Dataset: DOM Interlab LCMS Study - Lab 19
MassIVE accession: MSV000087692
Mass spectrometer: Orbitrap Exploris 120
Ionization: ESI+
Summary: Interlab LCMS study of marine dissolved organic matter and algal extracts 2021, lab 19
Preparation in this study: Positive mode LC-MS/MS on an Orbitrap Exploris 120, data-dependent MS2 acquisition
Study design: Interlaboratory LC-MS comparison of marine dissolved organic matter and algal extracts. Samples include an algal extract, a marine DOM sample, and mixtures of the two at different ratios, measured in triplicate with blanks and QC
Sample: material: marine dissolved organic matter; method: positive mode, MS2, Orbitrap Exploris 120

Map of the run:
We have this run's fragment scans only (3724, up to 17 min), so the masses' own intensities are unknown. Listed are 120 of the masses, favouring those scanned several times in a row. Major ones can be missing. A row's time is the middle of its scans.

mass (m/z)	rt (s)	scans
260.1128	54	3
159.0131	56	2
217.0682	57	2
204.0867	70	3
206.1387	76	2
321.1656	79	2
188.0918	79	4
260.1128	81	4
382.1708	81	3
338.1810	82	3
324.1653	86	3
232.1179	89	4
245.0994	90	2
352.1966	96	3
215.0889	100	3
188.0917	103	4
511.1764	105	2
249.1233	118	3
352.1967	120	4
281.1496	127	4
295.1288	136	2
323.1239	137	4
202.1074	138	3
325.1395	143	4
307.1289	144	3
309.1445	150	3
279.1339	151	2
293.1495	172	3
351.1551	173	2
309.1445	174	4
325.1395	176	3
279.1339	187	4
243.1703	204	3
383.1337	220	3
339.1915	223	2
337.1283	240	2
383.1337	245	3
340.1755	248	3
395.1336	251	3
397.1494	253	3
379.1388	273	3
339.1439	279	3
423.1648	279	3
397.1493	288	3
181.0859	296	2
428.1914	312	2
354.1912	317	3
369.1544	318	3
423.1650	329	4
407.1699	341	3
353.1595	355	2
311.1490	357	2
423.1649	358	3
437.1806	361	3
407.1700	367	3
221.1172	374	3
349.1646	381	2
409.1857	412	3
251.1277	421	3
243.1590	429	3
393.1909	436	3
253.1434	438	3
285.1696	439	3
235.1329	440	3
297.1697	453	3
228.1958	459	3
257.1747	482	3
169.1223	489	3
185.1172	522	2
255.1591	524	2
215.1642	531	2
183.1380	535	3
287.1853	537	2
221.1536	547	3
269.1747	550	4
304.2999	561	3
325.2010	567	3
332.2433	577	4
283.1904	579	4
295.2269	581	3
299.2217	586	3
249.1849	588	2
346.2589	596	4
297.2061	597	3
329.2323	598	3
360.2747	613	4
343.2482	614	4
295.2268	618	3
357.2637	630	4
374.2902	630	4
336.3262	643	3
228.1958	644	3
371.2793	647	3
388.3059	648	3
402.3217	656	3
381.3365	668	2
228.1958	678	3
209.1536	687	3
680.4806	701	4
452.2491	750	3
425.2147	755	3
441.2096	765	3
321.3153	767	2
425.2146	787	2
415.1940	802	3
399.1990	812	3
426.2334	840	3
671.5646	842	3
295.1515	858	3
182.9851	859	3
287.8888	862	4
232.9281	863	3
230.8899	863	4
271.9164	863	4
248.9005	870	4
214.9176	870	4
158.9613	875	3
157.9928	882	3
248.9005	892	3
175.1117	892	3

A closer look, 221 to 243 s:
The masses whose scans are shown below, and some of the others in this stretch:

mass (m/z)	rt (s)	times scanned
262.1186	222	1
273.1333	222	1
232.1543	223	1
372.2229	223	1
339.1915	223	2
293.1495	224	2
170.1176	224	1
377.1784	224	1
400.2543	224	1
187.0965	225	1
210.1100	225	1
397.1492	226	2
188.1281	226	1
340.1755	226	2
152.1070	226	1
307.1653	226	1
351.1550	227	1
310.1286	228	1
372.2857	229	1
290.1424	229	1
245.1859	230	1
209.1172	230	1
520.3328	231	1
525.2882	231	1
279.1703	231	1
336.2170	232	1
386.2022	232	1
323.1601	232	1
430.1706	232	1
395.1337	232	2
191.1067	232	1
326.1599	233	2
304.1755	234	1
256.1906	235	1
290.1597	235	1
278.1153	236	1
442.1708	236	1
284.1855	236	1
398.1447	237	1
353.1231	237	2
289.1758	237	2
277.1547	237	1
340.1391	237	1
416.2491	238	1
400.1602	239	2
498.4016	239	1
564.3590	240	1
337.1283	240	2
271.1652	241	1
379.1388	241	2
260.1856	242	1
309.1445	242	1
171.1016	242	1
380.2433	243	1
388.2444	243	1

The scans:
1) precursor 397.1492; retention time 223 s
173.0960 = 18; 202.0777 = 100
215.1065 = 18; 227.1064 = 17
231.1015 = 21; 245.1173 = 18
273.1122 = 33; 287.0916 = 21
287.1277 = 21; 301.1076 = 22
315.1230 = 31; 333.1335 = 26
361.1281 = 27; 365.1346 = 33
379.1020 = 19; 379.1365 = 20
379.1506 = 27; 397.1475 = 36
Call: The ion is C19H25O9+.
Assigned peaks: 173.0960 C12H13O+; 215.1065 C14H15O2+; 227.1064 C15H15O2+; 231.1015 C14H15O3+; 245.1173 C15H17O3+; 273.1122 C16H17O4+; 287.0916 C16H15O5+; 287.1277 C17H19O4+; 301.1076 C17H17O5+; 315.1230 C18H19O5+; 333.1335 C18H21O6+ (CH2O2 + H2O lost); 361.1281 C19H21O7+ (2 H2O lost); 397.1475 C19H25O9+ (precursor)

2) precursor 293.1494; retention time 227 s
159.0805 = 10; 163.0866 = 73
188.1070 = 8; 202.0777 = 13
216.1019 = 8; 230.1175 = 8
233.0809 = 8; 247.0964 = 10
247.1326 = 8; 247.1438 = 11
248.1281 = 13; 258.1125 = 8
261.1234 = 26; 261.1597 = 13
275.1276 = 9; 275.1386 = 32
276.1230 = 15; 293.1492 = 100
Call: The ion is C15H21N2O4+.
Assigned peaks: 159.0805 C11H11O+; 163.0866 C9H11N2O+; 188.1070 C12H14NO+; 216.1019 C13H14NO2+ (C2H7NO2 lost); 230.1175 C14H16NO2+ (CH5NO2 lost); 233.0809 C13H13O4+ (C2H8N2 lost); 247.0964 C14H15O4+ (CH6N2 lost); 247.1438 C14H19N2O2+ (CH2O2 lost); 248.1281 C14H18NO3+ (CH3NO lost); 258.1125 C15H16NO3+ (H2O + NH3 lost); 261.1234 C14H17N2O3+ (CH4O lost); 275.1386 C15H19N2O3+ (H2O lost); 276.1230 C15H18NO4+ (NH3 lost); 293.1492 C15H21N2O4+ (precursor)

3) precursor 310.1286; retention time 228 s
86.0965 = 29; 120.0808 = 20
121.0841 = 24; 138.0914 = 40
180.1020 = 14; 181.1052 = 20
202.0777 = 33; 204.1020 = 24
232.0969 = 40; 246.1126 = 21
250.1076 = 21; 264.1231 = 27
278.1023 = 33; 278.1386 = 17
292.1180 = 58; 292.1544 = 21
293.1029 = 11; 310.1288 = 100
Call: Ion C15H20NO6+, likely [M+H]+ of C15H19NO6; structure open.
Assigned peaks: 86.0965 C5H12N+; 120.0808 C8H10N+; 138.0914 C8H12NO+; 180.1020 C10H14NO2+; 204.1020 C12H14NO2+; 232.0969 C13H14NO3+ (C2H6O3 lost); 246.1126 C14H16NO3+ (CH2O2 + H2O lost); 250.1076 C13H16NO4+ (C2H4O2 lost); 264.1231 C14H18NO4+ (CH2O2 lost); 278.1023 C14H16NO5+ (CH4O lost); 292.1180 C15H18NO5+ (H2O lost); 310.1288 C15H20NO6+ (precursor)

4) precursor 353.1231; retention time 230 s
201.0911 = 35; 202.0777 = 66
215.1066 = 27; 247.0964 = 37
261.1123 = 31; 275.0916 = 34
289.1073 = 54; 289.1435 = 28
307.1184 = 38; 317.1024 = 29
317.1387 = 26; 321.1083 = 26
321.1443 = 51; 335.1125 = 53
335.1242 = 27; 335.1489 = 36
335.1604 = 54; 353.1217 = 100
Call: Ion C17H21O8+, likely [M+H]+ of C17H20O8; structure open.
Assigned peaks: 201.0911 C13H13O2+; 215.1066 C14H15O2+; 247.0964 C14H15O4+; 261.1123 C15H17O4+ (C2H4O4 lost); 275.0916 C15H15O5+ (C2H6O3 lost); 289.1073 C16H17O5+ (CH2O2 + H2O lost); 307.1184 C16H19O6+ (CH2O2 lost); 317.1024 C17H17O6+ (2 H2O lost); 335.1125 C17H19O7+ (H2O lost); 353.1217 C17H21O8+ (precursor)

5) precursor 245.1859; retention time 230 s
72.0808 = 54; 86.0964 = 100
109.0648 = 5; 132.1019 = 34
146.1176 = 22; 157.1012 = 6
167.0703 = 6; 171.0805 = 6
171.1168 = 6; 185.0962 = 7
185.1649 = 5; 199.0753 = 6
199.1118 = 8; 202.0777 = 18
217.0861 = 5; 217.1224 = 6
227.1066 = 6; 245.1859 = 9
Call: Ion C12H25N2O3+, likely [M+H]+ of C12H24N2O3; structure open. Likely class: Carboxylic acids and derivatives.
Assigned peaks: 72.0808 C4H10N+; 86.0964 C5H12N+; 109.0648 C7H9O+; 132.1019 C6H14NO2+; 146.1176 C7H16NO2+ (C5H9NO lost); 185.1649 C10H21N2O+ (C2H4O2 lost); 245.1859 C12H25N2O3+ (precursor)
Chance of each structure for C12H24N2O3 [M+H]+: 19% COC(=O)C(CC(C)C)NC(=O)C(N)C(C)C; 81% none of these

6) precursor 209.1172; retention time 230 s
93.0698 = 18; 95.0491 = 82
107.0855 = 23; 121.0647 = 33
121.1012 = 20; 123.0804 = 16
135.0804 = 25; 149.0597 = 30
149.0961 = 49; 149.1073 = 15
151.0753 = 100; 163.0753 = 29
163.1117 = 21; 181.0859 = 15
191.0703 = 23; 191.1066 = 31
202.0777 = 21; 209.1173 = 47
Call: The ion is C12H17O3+.
Assigned peaks: 93.0698 C7H9+; 95.0491 C6H7O+; 107.0855 C8H11+; 121.0647 C8H9O+ (C4H8O2 lost); 135.0804 C9H11O+ (C3H6O2 lost); 149.0597 C9H9O2+ (C3H8O lost); 149.0961 C10H13O+ (C2H4O2 lost); 151.0753 C9H11O2+ (C3H6O lost); 163.0753 C10H11O2+ (C2H6O lost); 163.1117 C11H15O+ (CH2O2 lost); 181.0859 C10H13O3+ (C2H4 lost); 191.1066 C12H15O2+ (H2O lost); 209.1173 C12H17O3+ (precursor)

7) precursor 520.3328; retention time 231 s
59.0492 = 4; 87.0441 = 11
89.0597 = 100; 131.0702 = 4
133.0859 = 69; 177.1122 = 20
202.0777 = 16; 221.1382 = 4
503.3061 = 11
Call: Tentative: undecaethylene glycol (C22H46O12, [M+NH4]+), OCCOCCOCCOCCOCCOCCOCCOCCOCCOCCOCCO, or a close isomer. Compound class: Organic oxygen compounds > Organooxygen compounds.
Assigned peaks: 87.0441 C4H7O2+; 89.0597 C4H9O2+; 131.0702 C6H11O3+; 133.0859 C6H13O3+; 177.1122 C8H17O4+; 221.1382 C10H21O5+; 503.3061 C22H47O12+ (NH3 lost)

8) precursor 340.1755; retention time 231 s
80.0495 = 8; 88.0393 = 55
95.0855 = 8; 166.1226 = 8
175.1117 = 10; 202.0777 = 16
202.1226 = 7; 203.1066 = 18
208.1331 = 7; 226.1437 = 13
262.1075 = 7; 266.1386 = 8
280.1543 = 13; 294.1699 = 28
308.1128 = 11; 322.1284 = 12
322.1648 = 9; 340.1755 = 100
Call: Ion C17H26NO6+, likely [M+H]+ of C17H25NO6; structure open.
Assigned peaks: 80.0495 C5H6N+; 88.0393 C3H6NO2+; 95.0855 C7H11+; 166.1226 C10H16NO+; 175.1117 C12H15O+; 202.1226 C13H16NO+; 203.1066 C13H15O2+; 208.1331 C12H18NO2+; 226.1437 C12H20NO3+; 262.1075 C14H16NO4+; 266.1386 C14H20NO4+ (C3H6O2 lost); 280.1543 C15H22NO4+ (C2H4O2 lost); 294.1699 C16H24NO4+ (CH2O2 lost); 322.1648 C17H24NO5+ (H2O lost); 340.1755 C17H26NO6+ (precursor)

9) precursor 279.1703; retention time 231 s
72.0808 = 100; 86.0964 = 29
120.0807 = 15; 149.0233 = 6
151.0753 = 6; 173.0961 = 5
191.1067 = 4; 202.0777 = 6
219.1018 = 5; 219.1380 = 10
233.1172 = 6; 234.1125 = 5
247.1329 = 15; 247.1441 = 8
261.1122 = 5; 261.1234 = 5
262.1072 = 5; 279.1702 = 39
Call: Ion C15H23N2O3+, likely [M+H]+ of C15H22N2O3; structure open. Likely class: Carboxylic acids and derivatives.
Assigned peaks: 72.0808 C4H10N+; 86.0964 C5H12N+; 120.0807 C8H10N+; 149.0233 C8H5O3+; 151.0753 C9H11O2+; 173.0961 C12H13O+; 191.1067 C12H15O2+ (C3H8N2O lost); 219.1018 C13H15O3+ (C2H8N2 lost); 219.1380 C14H19O2+ (CH4N2O lost); 233.1172 C14H17O3+ (CH6N2 lost); 234.1125 C13H16NO3+ (C2H7N lost); 247.1441 C14H19N2O2+ (CH4O lost); 279.1702 C15H23N2O3+ (precursor)

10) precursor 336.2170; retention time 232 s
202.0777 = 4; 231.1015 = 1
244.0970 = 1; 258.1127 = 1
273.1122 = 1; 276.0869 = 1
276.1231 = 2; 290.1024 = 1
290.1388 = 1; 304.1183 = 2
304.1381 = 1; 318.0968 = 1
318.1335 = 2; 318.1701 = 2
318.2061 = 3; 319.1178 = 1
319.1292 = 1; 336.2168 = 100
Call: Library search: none. No formula scored well. Mass differences fit H2O to 318.2061.

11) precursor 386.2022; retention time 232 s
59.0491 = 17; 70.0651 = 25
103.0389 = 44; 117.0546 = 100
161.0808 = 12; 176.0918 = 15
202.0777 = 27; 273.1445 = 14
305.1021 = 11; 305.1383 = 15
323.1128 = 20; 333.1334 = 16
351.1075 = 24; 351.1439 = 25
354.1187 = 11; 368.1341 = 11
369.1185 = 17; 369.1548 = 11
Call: Tentative composition C15H32NO10+.
Assigned peaks: 59.0491 C3H7O+; 70.0651 C4H8N+; 103.0389 C4H7O3+; 117.0546 C5H9O3+; 161.0808 C7H13O4+; 176.0918 C7H14NO4+

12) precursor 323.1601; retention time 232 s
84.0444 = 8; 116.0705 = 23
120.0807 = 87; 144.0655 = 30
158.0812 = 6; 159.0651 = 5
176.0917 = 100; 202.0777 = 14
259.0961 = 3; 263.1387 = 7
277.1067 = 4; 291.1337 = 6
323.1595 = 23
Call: Likely COC(=O)CCC(NC(=O)C(N)Cc1ccccc1)C(=O)OC or a close isomer (C16H22N2O5, [M+H]+). Likely class: Carboxylic acids and derivatives.
Assigned peaks: 84.0444 C4H6NO+; 116.0705 C5H10NO2+; 120.0807 C8H10N+; 144.0655 C6H10NO3+; 158.0812 C7H12NO3+; 159.0651 C7H11O4+; 176.0917 C7H14NO4+; 263.1387 C14H19N2O3+ (C2H4O2 lost); 277.1067 C15H17O5+ (CH6N2 lost); 291.1337 C15H19N2O4+ (CH4O lost); 323.1595 C16H23N2O5+ (precursor)

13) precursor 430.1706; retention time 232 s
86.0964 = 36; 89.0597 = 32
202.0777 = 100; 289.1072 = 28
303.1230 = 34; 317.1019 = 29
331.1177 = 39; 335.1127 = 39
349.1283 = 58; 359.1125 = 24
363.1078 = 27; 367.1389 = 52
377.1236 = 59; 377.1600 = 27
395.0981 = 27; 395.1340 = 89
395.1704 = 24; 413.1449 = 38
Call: The ion is C19H28NO10+.
Assigned peaks: 89.0597 C4H9O2+; 289.1072 C16H17O5+; 303.1230 C17H19O5+; 317.1019 C17H17O6+; 331.1177 C18H19O6+; 335.1127 C17H19O7+; 349.1283 C18H21O7+; 359.1125 C19H19O7+; 363.1078 C18H19O8+; 367.1389 C18H23O8+ (CH5NO2 lost); 377.1236 C19H21O8+ (2 H2O + NH3 lost); 395.1340 C19H23O9+ (H2O + NH3 lost); 413.1449 C19H25O10+ (NH3 lost)

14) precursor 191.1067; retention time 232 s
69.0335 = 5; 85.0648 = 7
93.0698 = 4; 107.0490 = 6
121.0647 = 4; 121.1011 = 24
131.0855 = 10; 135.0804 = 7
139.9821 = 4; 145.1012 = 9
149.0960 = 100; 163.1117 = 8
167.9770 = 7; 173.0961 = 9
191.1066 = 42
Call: The ion is C12H15O2+.
Assigned peaks: 69.0335 C4H5O+; 85.0648 C5H9O+; 93.0698 C7H9+ (C5H6O2 lost); 107.0490 C7H7O+ (C5H8O lost); 131.0855 C10H11+ (C2H4O2 lost); 135.0804 C9H11O+ (C3H4O lost); 145.1012 C11H13+ (CH2O2 lost); 149.0960 C10H13O+ (C2H2O lost); 163.1117 C11H15O+ (CO lost); 173.0961 C12H13O+ (H2O lost); 191.1066 C12H15O2+ (precursor)

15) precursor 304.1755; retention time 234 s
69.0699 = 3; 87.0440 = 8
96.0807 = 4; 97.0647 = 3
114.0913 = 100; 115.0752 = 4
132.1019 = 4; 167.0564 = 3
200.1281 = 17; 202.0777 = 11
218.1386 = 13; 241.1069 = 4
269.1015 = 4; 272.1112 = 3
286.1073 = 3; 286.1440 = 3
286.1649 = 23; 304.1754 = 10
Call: Ion C14H26NO6+, likely [M+H]+ of C14H25NO6; structure open. Likely class: Fatty Acyls.
Assigned peaks: 87.0440 C4H7O2+; 96.0807 C6H10N+; 114.0913 C6H12NO+; 132.1019 C6H14NO2+; 200.1281 C10H18NO3+; 218.1386 C10H20NO4+ (C4H6O2 lost); 286.1649 C14H24NO5+ (H2O lost); 304.1754 C14H26NO6+ (precursor)

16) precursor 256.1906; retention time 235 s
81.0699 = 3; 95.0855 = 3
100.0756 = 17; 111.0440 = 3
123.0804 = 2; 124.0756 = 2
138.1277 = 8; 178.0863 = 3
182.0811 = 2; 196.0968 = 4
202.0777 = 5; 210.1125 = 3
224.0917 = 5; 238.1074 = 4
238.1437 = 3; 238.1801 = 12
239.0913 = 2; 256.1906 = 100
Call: The ion is C14H26NO3+.
Assigned peaks: 81.0699 C6H9+; 95.0855 C7H11+; 100.0756 C5H10NO+; 111.0440 C6H7O2+; 124.0756 C7H10NO+; 138.1277 C9H16N+; 238.1801 C14H24NO2+ (H2O lost); 256.1906 C14H26NO3+ (precursor)

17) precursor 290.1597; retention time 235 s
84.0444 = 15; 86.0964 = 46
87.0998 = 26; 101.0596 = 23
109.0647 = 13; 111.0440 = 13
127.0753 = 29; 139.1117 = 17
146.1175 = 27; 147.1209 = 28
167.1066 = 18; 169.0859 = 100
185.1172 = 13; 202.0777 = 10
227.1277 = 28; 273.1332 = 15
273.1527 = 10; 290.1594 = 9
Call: The ion is C13H24NO6+.
Assigned peaks: 84.0444 C4H6NO+; 86.0964 C5H12N+; 101.0596 C5H9O2+; 109.0647 C7H9O+; 111.0440 C6H7O2+; 127.0753 C7H11O2+; 139.1117 C9H15O+; 146.1175 C7H16NO2+; 167.1066 C10H15O2+; 169.0859 C9H13O3+; 185.1172 C10H17O3+; 227.1277 C12H19O4+ (CH5NO2 lost); 273.1332 C13H21O6+ (NH3 lost); 290.1594 C13H24NO6+ (precursor)

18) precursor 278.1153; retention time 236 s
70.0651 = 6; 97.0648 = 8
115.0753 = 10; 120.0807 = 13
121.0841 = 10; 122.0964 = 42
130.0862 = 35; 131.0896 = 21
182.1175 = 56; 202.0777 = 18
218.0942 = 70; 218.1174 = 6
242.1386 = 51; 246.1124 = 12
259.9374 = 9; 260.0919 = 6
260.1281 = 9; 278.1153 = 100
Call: Ion C12H21ClNO4+, likely [M+H]+ of C12H20ClNO4; structure open.
Assigned peaks: 70.0651 C4H8N+; 97.0648 C6H9O+; 115.0753 C6H11O2+; 120.0807 C8H10N+; 122.0964 C8H12N+; 130.0862 C6H12NO2+; 182.1175 C10H16NO2+ (C2H5ClO2 lost); 218.0942 C10H17ClNO2+ (C2H4O2 lost); 242.1386 C12H20NO4+ (HCl lost); 278.1153 C12H21ClNO4+ (precursor)

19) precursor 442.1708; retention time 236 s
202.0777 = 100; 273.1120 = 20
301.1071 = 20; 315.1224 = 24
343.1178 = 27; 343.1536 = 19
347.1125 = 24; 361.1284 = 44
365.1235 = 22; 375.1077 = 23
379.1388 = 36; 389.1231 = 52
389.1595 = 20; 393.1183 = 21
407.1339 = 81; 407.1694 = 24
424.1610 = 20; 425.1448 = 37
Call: The ion is C20H28NO10+.
Assigned peaks: 273.1120 C16H17O4+; 301.1071 C17H17O5+; 315.1224 C18H19O5+; 343.1178 C19H19O6+; 347.1125 C18H19O7+; 361.1284 C19H21O7+; 365.1235 C18H21O8+ (C2H7NO2 lost); 375.1077 C19H19O8+; 379.1388 C19H23O8+ (CH5NO2 lost); 389.1231 C20H21O8+ (2 H2O + NH3 lost); 393.1183 C19H21O9+; 407.1339 C20H23O9+ (H2O + NH3 lost); 424.1610 C20H26NO9+ (H2O lost); 425.1448 C20H25O10+ (NH3 lost)

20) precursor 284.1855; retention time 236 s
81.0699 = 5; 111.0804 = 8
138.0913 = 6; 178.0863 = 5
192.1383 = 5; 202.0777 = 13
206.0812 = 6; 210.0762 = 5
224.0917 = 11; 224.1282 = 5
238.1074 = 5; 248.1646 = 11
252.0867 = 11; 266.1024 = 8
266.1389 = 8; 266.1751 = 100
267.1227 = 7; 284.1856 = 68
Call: The ion is C15H26NO4+.
Assigned peaks: 81.0699 C6H9+; 111.0804 C7H11O+; 138.0913 C8H12NO+; 192.1383 C12H18NO+ (C3H8O3 lost); 224.1282 C12H18NO3+ (C3H8O lost); 248.1646 C15H22NO2+ (2 H2O lost); 266.1751 C15H24NO3+ (H2O lost); 284.1856 C15H26NO4+ (precursor)

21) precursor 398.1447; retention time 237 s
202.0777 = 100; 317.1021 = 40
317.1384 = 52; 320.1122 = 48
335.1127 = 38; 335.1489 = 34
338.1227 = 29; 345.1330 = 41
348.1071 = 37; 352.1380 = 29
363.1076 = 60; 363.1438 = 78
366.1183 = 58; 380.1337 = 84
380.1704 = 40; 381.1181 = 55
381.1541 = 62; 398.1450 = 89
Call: Tentative composition C18H24NO9+. This spectrum alone may not be enough to confirm it.
Assigned peaks: 317.1021 C17H17O6+; 320.1122 C16H18NO6+ (C2H6O3 lost); 335.1127 C17H19O7+ (CH5NO2 lost); 338.1227 C16H20NO7+ (C2H4O2 lost); 348.1071 C17H18NO7+; 352.1380 C17H22NO7+ (CH2O2 lost); 363.1076 C18H19O8+ (H2O + NH3 lost); 366.1183 C17H20NO8+ (CH4O lost); 380.1337 C18H22NO8+ (H2O lost); 381.1181 C18H21O9+ (NH3 lost); 398.1450 C18H24NO9+ (precursor)

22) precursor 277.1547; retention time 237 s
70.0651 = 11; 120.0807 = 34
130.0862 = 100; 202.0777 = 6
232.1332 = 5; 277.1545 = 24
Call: Ion C15H21N2O3+, likely [M+H]+ of C15H20N2O3; structure open. Likely class: Carboxylic acids and derivatives.
Assigned peaks: 70.0651 C4H8N+; 120.0807 C8H10N+; 130.0862 C6H12NO2+; 232.1332 C14H18NO2+ (CH3NO lost); 277.1545 C15H21N2O3+ (precursor)

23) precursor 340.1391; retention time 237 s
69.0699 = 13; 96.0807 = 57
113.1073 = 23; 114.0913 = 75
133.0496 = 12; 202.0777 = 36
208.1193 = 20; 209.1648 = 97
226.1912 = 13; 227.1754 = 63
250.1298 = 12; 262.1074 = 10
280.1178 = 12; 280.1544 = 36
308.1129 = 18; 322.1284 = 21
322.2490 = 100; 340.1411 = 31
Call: The ion is C16H22NO7+. A better scan would help confirm this.

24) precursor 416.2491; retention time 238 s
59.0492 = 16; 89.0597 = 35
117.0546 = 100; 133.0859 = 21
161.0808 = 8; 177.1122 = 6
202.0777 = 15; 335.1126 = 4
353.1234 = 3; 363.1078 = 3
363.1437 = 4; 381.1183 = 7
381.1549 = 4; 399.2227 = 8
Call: [M+NH4]+ of C17H34O10; a weak lead is COC(=O)COCCOCCOCCOCCOCCOCCOCCO or something close to it. Likely class: Carboxylic acids and derivatives.
Assigned peaks: 59.0492 C3H7O+; 89.0597 C4H9O2+; 117.0546 C5H9O3+; 133.0859 C6H13O3+; 161.0808 C7H13O4+; 177.1122 C8H17O4+; 399.2227 C17H35O10+ (NH3 lost)
Chance of each structure for C17H34O10 [M+NH4]+: 38% COC(=O)COCCOCCOCCOCCOCCOCCOCCO; 62% none of these

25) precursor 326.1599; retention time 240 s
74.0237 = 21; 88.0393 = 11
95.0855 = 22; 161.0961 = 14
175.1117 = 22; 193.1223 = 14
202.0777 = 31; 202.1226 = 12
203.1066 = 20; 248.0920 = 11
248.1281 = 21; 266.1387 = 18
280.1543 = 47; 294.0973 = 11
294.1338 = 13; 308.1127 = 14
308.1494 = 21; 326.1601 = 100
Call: Ion C16H24NO6+, likely [M+H]+ of C16H23NO6; structure open. Likely class: Carboxylic acids and derivatives.
Assigned peaks: 74.0237 C2H4NO2+; 88.0393 C3H6NO2+; 95.0855 C7H11+; 161.0961 C11H13O+; 175.1117 C12H15O+; 193.1223 C12H17O2+; 202.1226 C13H16NO+; 203.1066 C13H15O2+; 248.0920 C13H14NO4+; 248.1281 C14H18NO3+ (C2H6O3 lost); 266.1387 C14H20NO4+ (C2H4O2 lost); 280.1543 C15H22NO4+ (CH2O2 lost); 294.1338 C15H20NO5+ (CH4O lost); 308.1494 C16H22NO5+ (H2O lost); 326.1601 C16H24NO6+ (precursor)

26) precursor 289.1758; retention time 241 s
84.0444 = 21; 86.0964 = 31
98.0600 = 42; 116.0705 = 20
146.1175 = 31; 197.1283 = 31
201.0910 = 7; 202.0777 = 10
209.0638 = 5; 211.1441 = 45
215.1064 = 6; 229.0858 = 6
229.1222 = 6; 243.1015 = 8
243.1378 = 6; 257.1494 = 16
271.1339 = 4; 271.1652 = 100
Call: Ion C13H25N2O5+, likely [M+H]+ of C13H24N2O5; structure open. Likely class: Carboxylic acids and derivatives.
Assigned peaks: 84.0444 C4H6NO+; 86.0964 C5H12N+; 98.0600 C5H8NO+; 116.0705 C5H10NO2+; 146.1175 C7H16NO2+; 197.1283 C10H17N2O2+ (C3H8O3 lost); 211.1441 C11H19N2O2+ (C2H6O3 lost); 257.1494 C12H21N2O4+ (CH4O lost); 271.1652 C13H23N2O4+ (H2O lost)
Chance of each structure for C13H24N2O5 [M+H]+: 13% COC(=O)CCC(N)C(=O)NC(CC(C)C)C(=O)OC (in silico); 87% none of these

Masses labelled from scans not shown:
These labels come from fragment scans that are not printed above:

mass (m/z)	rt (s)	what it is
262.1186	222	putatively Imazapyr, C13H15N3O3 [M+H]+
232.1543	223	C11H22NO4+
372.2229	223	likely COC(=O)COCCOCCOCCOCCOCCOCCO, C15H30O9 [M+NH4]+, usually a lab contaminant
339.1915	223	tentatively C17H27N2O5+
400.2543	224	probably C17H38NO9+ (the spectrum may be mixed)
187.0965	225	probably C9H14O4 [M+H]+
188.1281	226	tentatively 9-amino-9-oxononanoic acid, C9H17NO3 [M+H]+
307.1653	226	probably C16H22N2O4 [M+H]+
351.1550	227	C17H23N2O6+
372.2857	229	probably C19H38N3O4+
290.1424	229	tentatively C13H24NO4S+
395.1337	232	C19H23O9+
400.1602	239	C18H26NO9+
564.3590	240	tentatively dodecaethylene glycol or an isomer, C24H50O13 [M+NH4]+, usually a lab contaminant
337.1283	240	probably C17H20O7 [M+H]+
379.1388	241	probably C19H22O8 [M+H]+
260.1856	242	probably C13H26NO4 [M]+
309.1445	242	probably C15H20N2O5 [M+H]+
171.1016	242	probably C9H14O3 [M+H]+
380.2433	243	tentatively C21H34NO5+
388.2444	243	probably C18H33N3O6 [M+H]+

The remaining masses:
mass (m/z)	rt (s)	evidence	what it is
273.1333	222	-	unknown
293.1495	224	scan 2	C15H21N2O4+
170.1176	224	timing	probably [M+H-H2O]+ of the molecule that gives 188.1281 (tentatively 9-amino-9-oxononanoic acid)
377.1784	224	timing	probably [M+Na]+ of the molecule that gives 372.2229 (likely COC(=O)COCCOCCOCCOCCOCCOCCO), usually a lab contaminant
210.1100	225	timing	probably [M+Na]+ of the molecule that gives 188.1281 (tentatively 9-amino-9-oxononanoic acid)
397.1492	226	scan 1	C19H25O9+
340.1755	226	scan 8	probably C17H25NO6 [M+H]+
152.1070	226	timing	probably [M+H-2H2O]+ of the molecule that gives 188.1281 (tentatively 9-amino-9-oxononanoic acid)
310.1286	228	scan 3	probably C15H19NO6 [M+H]+
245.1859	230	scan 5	probably C12H24N2O3 [M+H]+
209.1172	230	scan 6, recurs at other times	C12H17O3+ (perhaps background, or a peak's tail)
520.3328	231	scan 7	tentatively undecaethylene glycol or an isomer, C22H46O12 [M+NH4]+, usually a lab contaminant
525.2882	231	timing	probably [M+Na]+ of the molecule that gives 520.3328 (tentatively undecaethylene glycol or an isomer), usually a lab contaminant
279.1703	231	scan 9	probably C15H22N2O3 [M+H]+
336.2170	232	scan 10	unknown
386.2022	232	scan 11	tentatively C15H32NO10+
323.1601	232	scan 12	likely COC(=O)CCC(NC(=O)C(N)Cc1ccccc1)C(=O)OC or an isomer, C16H22N2O5 [M+H]+
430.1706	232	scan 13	C19H28NO10+
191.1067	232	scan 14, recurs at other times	C12H15O2+ (perhaps background, or a peak's tail)
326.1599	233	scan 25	probably C16H23NO6 [M+H]+
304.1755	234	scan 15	probably C14H25NO6 [M+H]+
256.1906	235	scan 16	C14H26NO3+
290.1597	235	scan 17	C13H24NO6+
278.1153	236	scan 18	probably C12H20ClNO4 [M+H]+
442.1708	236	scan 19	C20H28NO10+
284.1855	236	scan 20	C15H26NO4+
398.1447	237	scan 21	tentatively C18H24NO9+
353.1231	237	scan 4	probably C17H20O8 [M+H]+
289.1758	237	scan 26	probably C13H24N2O5 [M+H]+
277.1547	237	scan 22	probably C15H20N2O3 [M+H]+
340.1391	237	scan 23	probably C16H22NO7+
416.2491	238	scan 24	tentatively COC(=O)COCCOCCOCCOCCOCCOCCOCCO or an isomer, C17H34O10 [M+NH4]+, usually a lab contaminant
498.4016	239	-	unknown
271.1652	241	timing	probably [M+H-H2O]+ of the molecule that gives 289.1758 (C13H24N2O5)

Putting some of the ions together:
- At 223 s, 2 masses probably come from one molecule, likely COC(=O)COCCOCCOCCOCCOCCOCCO (C15H30O9), usually a lab contaminant: 372.2229 [M+NH4]+ and 377.1784 [M+Na]+.
- At 226 s, 4 masses probably come from one molecule, tentatively 9-amino-9-oxononanoic acid (C9H17NO3): 188.1281 [M+H]+, 210.1100 [M+Na]+, 170.1176 [M+H-H2O]+ and 152.1070 [M+H-2H2O]+.
- At 231 s, 2 masses probably come from one molecule, tentatively undecaethylene glycol or an isomer (C22H46O12), usually a lab contaminant: 520.3328 [M+NH4]+ and 525.2882 [M+Na]+.
- At 237 s, 2 masses probably come from one molecule, C13H24N2O5: 289.1758 [M+H]+ and 271.1652 [M+H-H2O]+.